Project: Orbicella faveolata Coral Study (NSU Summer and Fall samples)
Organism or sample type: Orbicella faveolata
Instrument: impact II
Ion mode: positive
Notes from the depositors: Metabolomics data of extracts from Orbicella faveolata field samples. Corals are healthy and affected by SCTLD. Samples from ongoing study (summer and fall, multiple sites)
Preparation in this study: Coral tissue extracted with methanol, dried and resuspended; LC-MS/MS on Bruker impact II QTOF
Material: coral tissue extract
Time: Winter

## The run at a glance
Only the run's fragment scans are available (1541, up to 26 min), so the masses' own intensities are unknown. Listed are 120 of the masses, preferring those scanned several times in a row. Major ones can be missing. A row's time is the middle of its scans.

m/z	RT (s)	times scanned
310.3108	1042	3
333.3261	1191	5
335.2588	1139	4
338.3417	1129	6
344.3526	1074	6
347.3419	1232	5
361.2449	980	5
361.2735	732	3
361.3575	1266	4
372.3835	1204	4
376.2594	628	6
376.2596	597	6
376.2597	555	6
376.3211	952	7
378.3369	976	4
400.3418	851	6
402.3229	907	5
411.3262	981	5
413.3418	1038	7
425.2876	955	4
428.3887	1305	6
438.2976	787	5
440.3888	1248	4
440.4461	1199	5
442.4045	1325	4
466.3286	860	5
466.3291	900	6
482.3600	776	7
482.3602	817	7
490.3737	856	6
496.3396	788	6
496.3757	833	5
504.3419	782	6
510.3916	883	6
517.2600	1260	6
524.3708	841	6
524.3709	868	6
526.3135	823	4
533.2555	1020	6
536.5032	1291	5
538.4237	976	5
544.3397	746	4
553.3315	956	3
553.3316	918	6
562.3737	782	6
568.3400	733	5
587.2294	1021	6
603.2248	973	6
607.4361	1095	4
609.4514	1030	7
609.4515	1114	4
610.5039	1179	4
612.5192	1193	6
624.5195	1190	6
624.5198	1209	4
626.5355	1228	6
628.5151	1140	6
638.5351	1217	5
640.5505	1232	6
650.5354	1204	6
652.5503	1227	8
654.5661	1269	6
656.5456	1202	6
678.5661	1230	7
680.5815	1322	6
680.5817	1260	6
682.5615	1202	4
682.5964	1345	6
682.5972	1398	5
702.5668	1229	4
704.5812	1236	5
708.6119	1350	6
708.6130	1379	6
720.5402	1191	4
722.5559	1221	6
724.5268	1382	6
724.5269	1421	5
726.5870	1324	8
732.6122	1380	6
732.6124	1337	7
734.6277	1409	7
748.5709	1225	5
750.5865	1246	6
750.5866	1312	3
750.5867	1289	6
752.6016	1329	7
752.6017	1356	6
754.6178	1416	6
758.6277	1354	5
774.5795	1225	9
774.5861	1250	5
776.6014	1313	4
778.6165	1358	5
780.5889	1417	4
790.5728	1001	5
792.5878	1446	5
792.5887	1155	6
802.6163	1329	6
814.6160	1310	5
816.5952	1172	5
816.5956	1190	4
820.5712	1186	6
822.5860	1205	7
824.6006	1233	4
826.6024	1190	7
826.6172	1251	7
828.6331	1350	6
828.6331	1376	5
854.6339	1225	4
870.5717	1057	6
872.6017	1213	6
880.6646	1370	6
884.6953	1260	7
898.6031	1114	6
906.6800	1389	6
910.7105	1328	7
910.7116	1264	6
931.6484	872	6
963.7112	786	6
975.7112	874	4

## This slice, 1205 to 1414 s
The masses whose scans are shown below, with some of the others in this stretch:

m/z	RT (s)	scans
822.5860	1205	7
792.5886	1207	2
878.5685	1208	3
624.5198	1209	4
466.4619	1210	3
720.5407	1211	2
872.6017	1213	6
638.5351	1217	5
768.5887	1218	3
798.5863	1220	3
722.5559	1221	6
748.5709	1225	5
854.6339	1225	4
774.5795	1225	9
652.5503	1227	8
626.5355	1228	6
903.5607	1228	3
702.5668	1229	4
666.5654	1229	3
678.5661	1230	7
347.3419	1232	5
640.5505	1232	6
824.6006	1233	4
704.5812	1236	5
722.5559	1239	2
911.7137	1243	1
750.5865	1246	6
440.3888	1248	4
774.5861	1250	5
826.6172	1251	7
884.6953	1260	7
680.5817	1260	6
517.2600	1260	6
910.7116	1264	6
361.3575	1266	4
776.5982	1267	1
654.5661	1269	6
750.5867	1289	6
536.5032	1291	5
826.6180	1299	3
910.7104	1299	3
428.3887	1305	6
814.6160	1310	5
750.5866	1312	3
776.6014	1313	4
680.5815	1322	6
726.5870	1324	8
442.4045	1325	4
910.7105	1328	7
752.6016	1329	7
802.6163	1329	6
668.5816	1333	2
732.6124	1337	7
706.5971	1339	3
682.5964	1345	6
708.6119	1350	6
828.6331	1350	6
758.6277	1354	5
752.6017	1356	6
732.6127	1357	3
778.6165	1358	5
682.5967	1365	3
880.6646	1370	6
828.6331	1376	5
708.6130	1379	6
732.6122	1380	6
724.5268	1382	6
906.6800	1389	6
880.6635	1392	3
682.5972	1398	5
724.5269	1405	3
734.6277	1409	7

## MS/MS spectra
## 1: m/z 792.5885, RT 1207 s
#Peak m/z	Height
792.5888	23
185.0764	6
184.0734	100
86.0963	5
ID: Lipid: PC O-38:6 (C46H82NO7P, [M+H]+).
Peak assignments: 86.0963 C5H12N+; 792.5888 C46H83NO7P+ (precursor)

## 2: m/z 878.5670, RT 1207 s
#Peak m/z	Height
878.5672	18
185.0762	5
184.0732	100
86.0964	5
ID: Level 3: PC 44:12 | C52H80NO8P | [M+H]+.
Peak assignments: 86.0964 C5H12N+; 878.5672 C52H81NO8P+ (precursor)

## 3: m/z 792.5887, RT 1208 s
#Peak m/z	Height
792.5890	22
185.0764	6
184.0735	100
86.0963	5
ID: [M+H]+ of PC O-38:6, C46H82NO7P (rule-based lipid annotation).
Peak assignments: 86.0963 C5H12N+; 792.5890 C46H83NO7P+ (precursor)

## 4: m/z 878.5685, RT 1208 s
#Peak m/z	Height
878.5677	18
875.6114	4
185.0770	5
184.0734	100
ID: Lipid: PC 44:12 (C52H80NO8P, [M+H]+).

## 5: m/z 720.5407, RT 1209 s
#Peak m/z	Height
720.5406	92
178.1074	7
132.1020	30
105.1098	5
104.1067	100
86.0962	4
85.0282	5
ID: C42H74NO8+; most likely C42H73NO8 as [M+H]+. No structure assigned. Class: Glycerolipids.
Peak assignments: 85.0282 C4H5O2+; 86.0962 C5H12N+; 104.1067 C5H14NO+; 132.1020 C6H14NO2+; 178.1074 C7H16NO4+; 720.5406 C42H74NO8+ (precursor)

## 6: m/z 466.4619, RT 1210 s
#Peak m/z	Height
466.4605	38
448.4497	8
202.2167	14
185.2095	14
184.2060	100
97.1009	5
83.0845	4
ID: Ion formula C30H60NO2+; adduct and structure open. Class: Fatty Acyls.
Peak assignments: 83.0845 C6H11+; 97.1009 C7H13+; 184.2060 C12H26N+; 202.2167 C12H28NO+; 448.4497 C30H58NO+ (loss of H2O); 466.4605 C30H60NO2+ (precursor)

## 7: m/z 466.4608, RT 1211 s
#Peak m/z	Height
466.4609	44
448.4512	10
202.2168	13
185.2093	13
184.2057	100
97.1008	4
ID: Ion formula C30H60NO2+; adduct and structure open. Class: Fatty Acyls.
Peak assignments: 97.1008 C7H13+; 184.2057 C12H26N+; 202.2168 C12H28NO+; 448.4512 C30H58NO+ (loss of H2O); 466.4609 C30H60NO2+ (precursor)

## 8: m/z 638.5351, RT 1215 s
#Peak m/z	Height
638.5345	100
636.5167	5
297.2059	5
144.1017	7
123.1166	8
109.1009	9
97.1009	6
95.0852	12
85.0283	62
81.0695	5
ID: Tentative composition C38H72NO6+.
Peak assignments: 81.0695 C6H9+; 85.0283 C4H5O2+; 95.0852 C7H11+; 97.1009 C7H13+; 109.1009 C8H13+; 123.1166 C9H15+; 144.1017 C7H14NO2+; 297.2059 C17H29O4+; 638.5345 C38H72NO6+ (precursor)

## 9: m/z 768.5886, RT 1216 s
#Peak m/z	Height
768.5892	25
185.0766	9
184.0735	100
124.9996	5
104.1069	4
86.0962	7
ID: Lipid: PC O-36:4 (C44H82NO7P, [M+H]+).
Peak assignments: 86.0962 C5H12N+; 104.1069 C5H14NO+; 124.9996 C2H6O4P+; 768.5892 C44H83NO7P+ (precursor)

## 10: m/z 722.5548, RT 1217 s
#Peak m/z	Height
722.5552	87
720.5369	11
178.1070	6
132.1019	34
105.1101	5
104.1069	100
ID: C42H76NO8+; most likely C42H75NO8 as [M+H]+. No structure assigned. Class: Glycerolipids.
Peak assignments: 104.1069 C5H14NO+; 132.1019 C6H14NO2+; 178.1070 C7H16NO4+; 722.5552 C42H76NO8+ (precursor)

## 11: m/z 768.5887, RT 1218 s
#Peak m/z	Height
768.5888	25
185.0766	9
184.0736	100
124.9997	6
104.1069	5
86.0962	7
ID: [M+H]+ of PC O-36:4, C44H82NO7P (rule-based lipid annotation).
Peak assignments: 86.0962 C5H12N+; 104.1069 C5H14NO+; 124.9997 C2H6O4P+; 768.5888 C44H83NO7P+ (precursor)

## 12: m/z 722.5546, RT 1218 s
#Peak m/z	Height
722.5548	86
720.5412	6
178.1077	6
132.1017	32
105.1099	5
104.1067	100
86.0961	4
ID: C42H76NO8+; most likely C42H75NO8 as [M+H]+. No structure assigned. Class: Glycerolipids.
Peak assignments: 86.0961 C5H12N+; 104.1067 C5H14NO+; 132.1017 C6H14NO2+; 178.1077 C7H16NO4+; 722.5548 C42H76NO8+ (precursor)

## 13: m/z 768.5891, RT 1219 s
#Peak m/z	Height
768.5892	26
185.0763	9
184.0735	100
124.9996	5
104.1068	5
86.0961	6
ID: Level 3: PC O-36:4 | C44H82NO7P | [M+H]+.
Peak assignments: 86.0961 C5H12N+; 104.1068 C5H14NO+; 124.9996 C2H6O4P+; 768.5892 C44H83NO7P+ (precursor)

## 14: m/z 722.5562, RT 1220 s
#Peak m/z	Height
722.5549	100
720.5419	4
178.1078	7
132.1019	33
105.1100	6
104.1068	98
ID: C42H76NO8+; most likely C42H75NO8 as [M+H]+. No structure assigned. Class: Glycerolipids.
Peak assignments: 104.1068 C5H14NO+; 132.1019 C6H14NO2+; 178.1078 C7H16NO4+; 722.5549 C42H76NO8+ (precursor)

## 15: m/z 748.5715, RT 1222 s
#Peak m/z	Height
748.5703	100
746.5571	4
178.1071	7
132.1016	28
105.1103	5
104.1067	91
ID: Tentative composition C44H78NO8+.
Peak assignments: 104.1067 C5H14NO+; 132.1016 C6H14NO2+; 178.1071 C7H16NO4+; 748.5703 C44H78NO8+ (precursor)

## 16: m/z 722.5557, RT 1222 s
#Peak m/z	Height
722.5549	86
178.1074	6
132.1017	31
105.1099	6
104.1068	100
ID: C42H76NO8+; most likely C42H75NO8 as [M+H]+. No structure assigned. Class: Glycerolipids.
Peak assignments: 104.1068 C5H14NO+; 132.1017 C6H14NO2+; 178.1074 C7H16NO4+; 722.5549 C42H76NO8+ (precursor)

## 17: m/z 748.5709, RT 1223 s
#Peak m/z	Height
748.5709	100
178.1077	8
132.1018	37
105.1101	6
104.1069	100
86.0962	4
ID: Tentative composition C44H78NO8+.
Peak assignments: 86.0962 C5H12N+; 104.1069 C5H14NO+; 132.1018 C6H14NO2+; 178.1077 C7H16NO4+; 748.5709 C44H78NO8+ (precursor)

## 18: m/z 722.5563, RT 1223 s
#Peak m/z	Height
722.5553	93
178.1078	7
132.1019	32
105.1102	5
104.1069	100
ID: C42H76NO8+; most likely C42H75NO8 as [M+H]+. No structure assigned. Class: Glycerolipids.
Peak assignments: 104.1069 C5H14NO+; 132.1019 C6H14NO2+; 178.1078 C7H16NO4+; 722.5553 C42H76NO8+ (precursor)

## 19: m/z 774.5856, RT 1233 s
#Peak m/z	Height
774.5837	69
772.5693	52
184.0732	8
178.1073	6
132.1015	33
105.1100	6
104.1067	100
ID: Tentative composition C46H80NO8+.
Peak assignments: 104.1067 C5H14NO+; 132.1015 C6H14NO2+; 178.1073 C7H16NO4+; 774.5837 C46H80NO8+ (precursor)

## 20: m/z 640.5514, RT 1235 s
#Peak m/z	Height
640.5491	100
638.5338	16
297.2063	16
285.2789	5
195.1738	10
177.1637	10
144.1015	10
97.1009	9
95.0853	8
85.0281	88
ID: Level 4: C38H74NO6+.
Peak assignments: 85.0281 C4H5O2+; 95.0853 C7H11+; 97.1009 C7H13+; 177.1637 C13H21+; 195.1738 C13H23O+; 285.2789 C18H37O2+; 297.2063 C17H29O4+; 640.5491 C38H74NO6+ (precursor)

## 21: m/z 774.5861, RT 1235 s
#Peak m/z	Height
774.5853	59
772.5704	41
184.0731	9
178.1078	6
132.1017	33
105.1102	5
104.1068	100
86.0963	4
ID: Tentative composition C46H80NO8+.
Peak assignments: 86.0963 C5H12N+; 104.1068 C5H14NO+; 132.1017 C6H14NO2+; 178.1078 C7H16NO4+; 774.5853 C46H80NO8+ (precursor)

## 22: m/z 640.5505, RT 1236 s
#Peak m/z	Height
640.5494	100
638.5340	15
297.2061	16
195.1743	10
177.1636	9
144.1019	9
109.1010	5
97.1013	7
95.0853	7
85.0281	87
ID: Level 4: C38H74NO6+.
Peak assignments: 85.0281 C4H5O2+; 95.0853 C7H11+; 97.1013 C7H13+; 109.1010 C8H13+; 177.1636 C13H21+; 195.1743 C13H23O+; 297.2061 C17H29O4+; 640.5494 C38H74NO6+ (precursor)

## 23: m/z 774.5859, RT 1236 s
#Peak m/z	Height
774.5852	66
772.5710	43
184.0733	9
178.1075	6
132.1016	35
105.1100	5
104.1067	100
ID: Tentative composition C46H80NO8+.
Peak assignments: 104.1067 C5H14NO+; 132.1016 C6H14NO2+; 178.1075 C7H16NO4+; 774.5852 C46H80NO8+ (precursor)

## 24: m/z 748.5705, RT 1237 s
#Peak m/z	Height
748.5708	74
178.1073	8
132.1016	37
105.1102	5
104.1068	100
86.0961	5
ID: Tentative composition C44H78NO8+.
Peak assignments: 86.0961 C5H12N+; 104.1068 C5H14NO+; 132.1016 C6H14NO2+; 178.1073 C7H16NO4+

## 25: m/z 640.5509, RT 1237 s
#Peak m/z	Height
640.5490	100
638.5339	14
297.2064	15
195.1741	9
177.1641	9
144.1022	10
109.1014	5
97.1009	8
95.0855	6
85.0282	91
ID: The ion is best explained as C38H74NO6+.
Peak assignments: 85.0282 C4H5O2+; 95.0855 C7H11+; 97.1009 C7H13+; 109.1014 C8H13+; 177.1641 C13H21+; 195.1741 C13H23O+; 297.2064 C17H29O4+; 640.5490 C38H74NO6+ (precursor)

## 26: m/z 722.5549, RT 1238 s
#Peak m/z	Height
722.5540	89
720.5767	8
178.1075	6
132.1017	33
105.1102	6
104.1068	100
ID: C42H76NO8+; most likely C42H75NO8 as [M+H]+. No structure assigned. Class: Glycerolipids.
Peak assignments: 104.1068 C5H14NO+; 132.1017 C6H14NO2+; 178.1075 C7H16NO4+; 722.5540 C42H76NO8+ (precursor)

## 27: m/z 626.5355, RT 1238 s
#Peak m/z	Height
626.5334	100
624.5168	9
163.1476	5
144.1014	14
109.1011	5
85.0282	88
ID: Precursor ion composition C37H72NO6+; no structure assigned.
Peak assignments: 85.0282 C4H5O2+; 109.1011 C8H13+; 163.1476 C12H19+; 626.5334 C37H72NO6+ (precursor)

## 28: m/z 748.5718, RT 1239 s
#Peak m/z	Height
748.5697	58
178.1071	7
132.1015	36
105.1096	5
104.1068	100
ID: Tentative composition C44H78NO8+.
Peak assignments: 104.1068 C5H14NO+; 132.1015 C6H14NO2+; 178.1071 C7H16NO4+; 748.5697 C44H78NO8+ (precursor)

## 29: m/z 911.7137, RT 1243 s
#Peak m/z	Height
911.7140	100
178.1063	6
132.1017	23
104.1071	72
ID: Tentative composition C56H96NO8+.

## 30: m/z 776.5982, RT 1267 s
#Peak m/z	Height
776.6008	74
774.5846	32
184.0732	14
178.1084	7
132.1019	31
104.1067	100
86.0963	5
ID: Small ions: 132.1019 C6H14NO2+, 104.1067 C5H14NO+, 86.0963 C5H12N+. Possible markers: 104.1067 (choline).

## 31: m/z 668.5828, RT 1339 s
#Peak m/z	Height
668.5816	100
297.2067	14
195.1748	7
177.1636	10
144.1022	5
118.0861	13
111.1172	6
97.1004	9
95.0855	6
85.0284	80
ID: Formula only (level 4): ion C40H78NO6+; adduct uncertain.
Peak assignments: 85.0284 C4H5O2+; 95.0855 C7H11+; 97.1004 C7H13+; 111.1172 C8H15+; 177.1636 C13H21+; 195.1748 C13H23O+; 297.2067 C17H29O4+; 668.5816 C40H78NO6+ (precursor)

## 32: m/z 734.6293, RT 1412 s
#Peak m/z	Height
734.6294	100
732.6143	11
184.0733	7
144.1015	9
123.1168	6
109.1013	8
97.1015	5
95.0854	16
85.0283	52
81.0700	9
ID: Tentative composition C45H84NO6+.
Peak assignments: 81.0700 C6H9+; 85.0283 C4H5O2+; 95.0854 C7H11+; 97.1015 C7H13+; 109.1013 C8H13+; 123.1168 C9H15+; 144.1015 C7H14NO2+; 734.6294 C45H84NO6+ (precursor)

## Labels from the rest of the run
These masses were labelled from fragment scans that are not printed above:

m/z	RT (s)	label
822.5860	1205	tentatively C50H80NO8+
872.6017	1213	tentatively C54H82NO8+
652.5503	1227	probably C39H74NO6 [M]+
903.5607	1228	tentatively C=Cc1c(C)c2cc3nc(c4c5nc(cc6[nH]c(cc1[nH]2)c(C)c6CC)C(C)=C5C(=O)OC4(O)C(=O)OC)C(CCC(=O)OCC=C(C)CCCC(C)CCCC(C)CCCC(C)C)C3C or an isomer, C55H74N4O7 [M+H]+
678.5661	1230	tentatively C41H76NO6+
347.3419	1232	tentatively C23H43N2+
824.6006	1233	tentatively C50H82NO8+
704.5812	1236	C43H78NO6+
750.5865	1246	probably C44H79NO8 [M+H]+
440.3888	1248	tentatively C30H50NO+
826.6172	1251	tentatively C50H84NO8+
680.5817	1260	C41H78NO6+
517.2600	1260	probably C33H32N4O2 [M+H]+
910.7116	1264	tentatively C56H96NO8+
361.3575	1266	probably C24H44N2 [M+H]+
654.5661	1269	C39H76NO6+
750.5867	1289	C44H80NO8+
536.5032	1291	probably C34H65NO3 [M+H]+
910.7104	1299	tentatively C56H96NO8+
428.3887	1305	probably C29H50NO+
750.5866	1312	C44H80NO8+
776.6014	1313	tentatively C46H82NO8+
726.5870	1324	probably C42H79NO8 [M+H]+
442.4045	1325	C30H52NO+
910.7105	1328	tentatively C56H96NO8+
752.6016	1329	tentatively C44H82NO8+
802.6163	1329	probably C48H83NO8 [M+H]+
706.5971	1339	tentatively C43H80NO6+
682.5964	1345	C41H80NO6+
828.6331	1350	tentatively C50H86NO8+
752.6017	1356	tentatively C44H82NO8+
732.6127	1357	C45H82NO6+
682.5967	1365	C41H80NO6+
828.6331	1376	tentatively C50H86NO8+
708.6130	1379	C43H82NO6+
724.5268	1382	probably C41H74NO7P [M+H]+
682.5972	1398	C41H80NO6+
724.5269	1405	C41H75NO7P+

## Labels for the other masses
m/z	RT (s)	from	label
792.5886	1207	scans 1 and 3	PC O-38:6, C46H82NO7P [M+H]+
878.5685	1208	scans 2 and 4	PC 44:12, C52H80NO8P [M+H]+
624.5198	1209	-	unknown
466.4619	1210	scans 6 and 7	C30H60NO2+
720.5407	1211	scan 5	probably C42H73NO8 [M+H]+
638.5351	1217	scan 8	tentatively C38H72NO6+
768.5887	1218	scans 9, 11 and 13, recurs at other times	PC O-36:4, C44H82NO7P [M+H]+ (perhaps background, or a peak's tail)
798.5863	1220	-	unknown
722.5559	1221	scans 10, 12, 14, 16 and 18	probably C42H75NO8 [M+H]+
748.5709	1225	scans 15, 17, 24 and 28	tentatively C44H78NO8+
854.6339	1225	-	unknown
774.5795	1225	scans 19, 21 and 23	tentatively C46H80NO8+
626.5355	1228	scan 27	C37H72NO6+
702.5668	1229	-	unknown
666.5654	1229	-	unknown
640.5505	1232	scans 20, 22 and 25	C38H74NO6+
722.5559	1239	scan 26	probably C42H75NO8 [M+H]+
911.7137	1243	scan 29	perhaps an isotope peak of C56H96NO8+
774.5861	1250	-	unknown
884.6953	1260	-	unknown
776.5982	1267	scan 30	unknown
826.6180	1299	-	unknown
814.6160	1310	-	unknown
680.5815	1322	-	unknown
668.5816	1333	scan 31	C40H78NO6+
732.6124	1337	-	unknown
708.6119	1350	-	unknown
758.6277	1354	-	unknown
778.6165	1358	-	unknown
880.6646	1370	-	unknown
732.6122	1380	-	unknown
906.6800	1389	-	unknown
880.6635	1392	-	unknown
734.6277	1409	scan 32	tentatively C45H84NO6+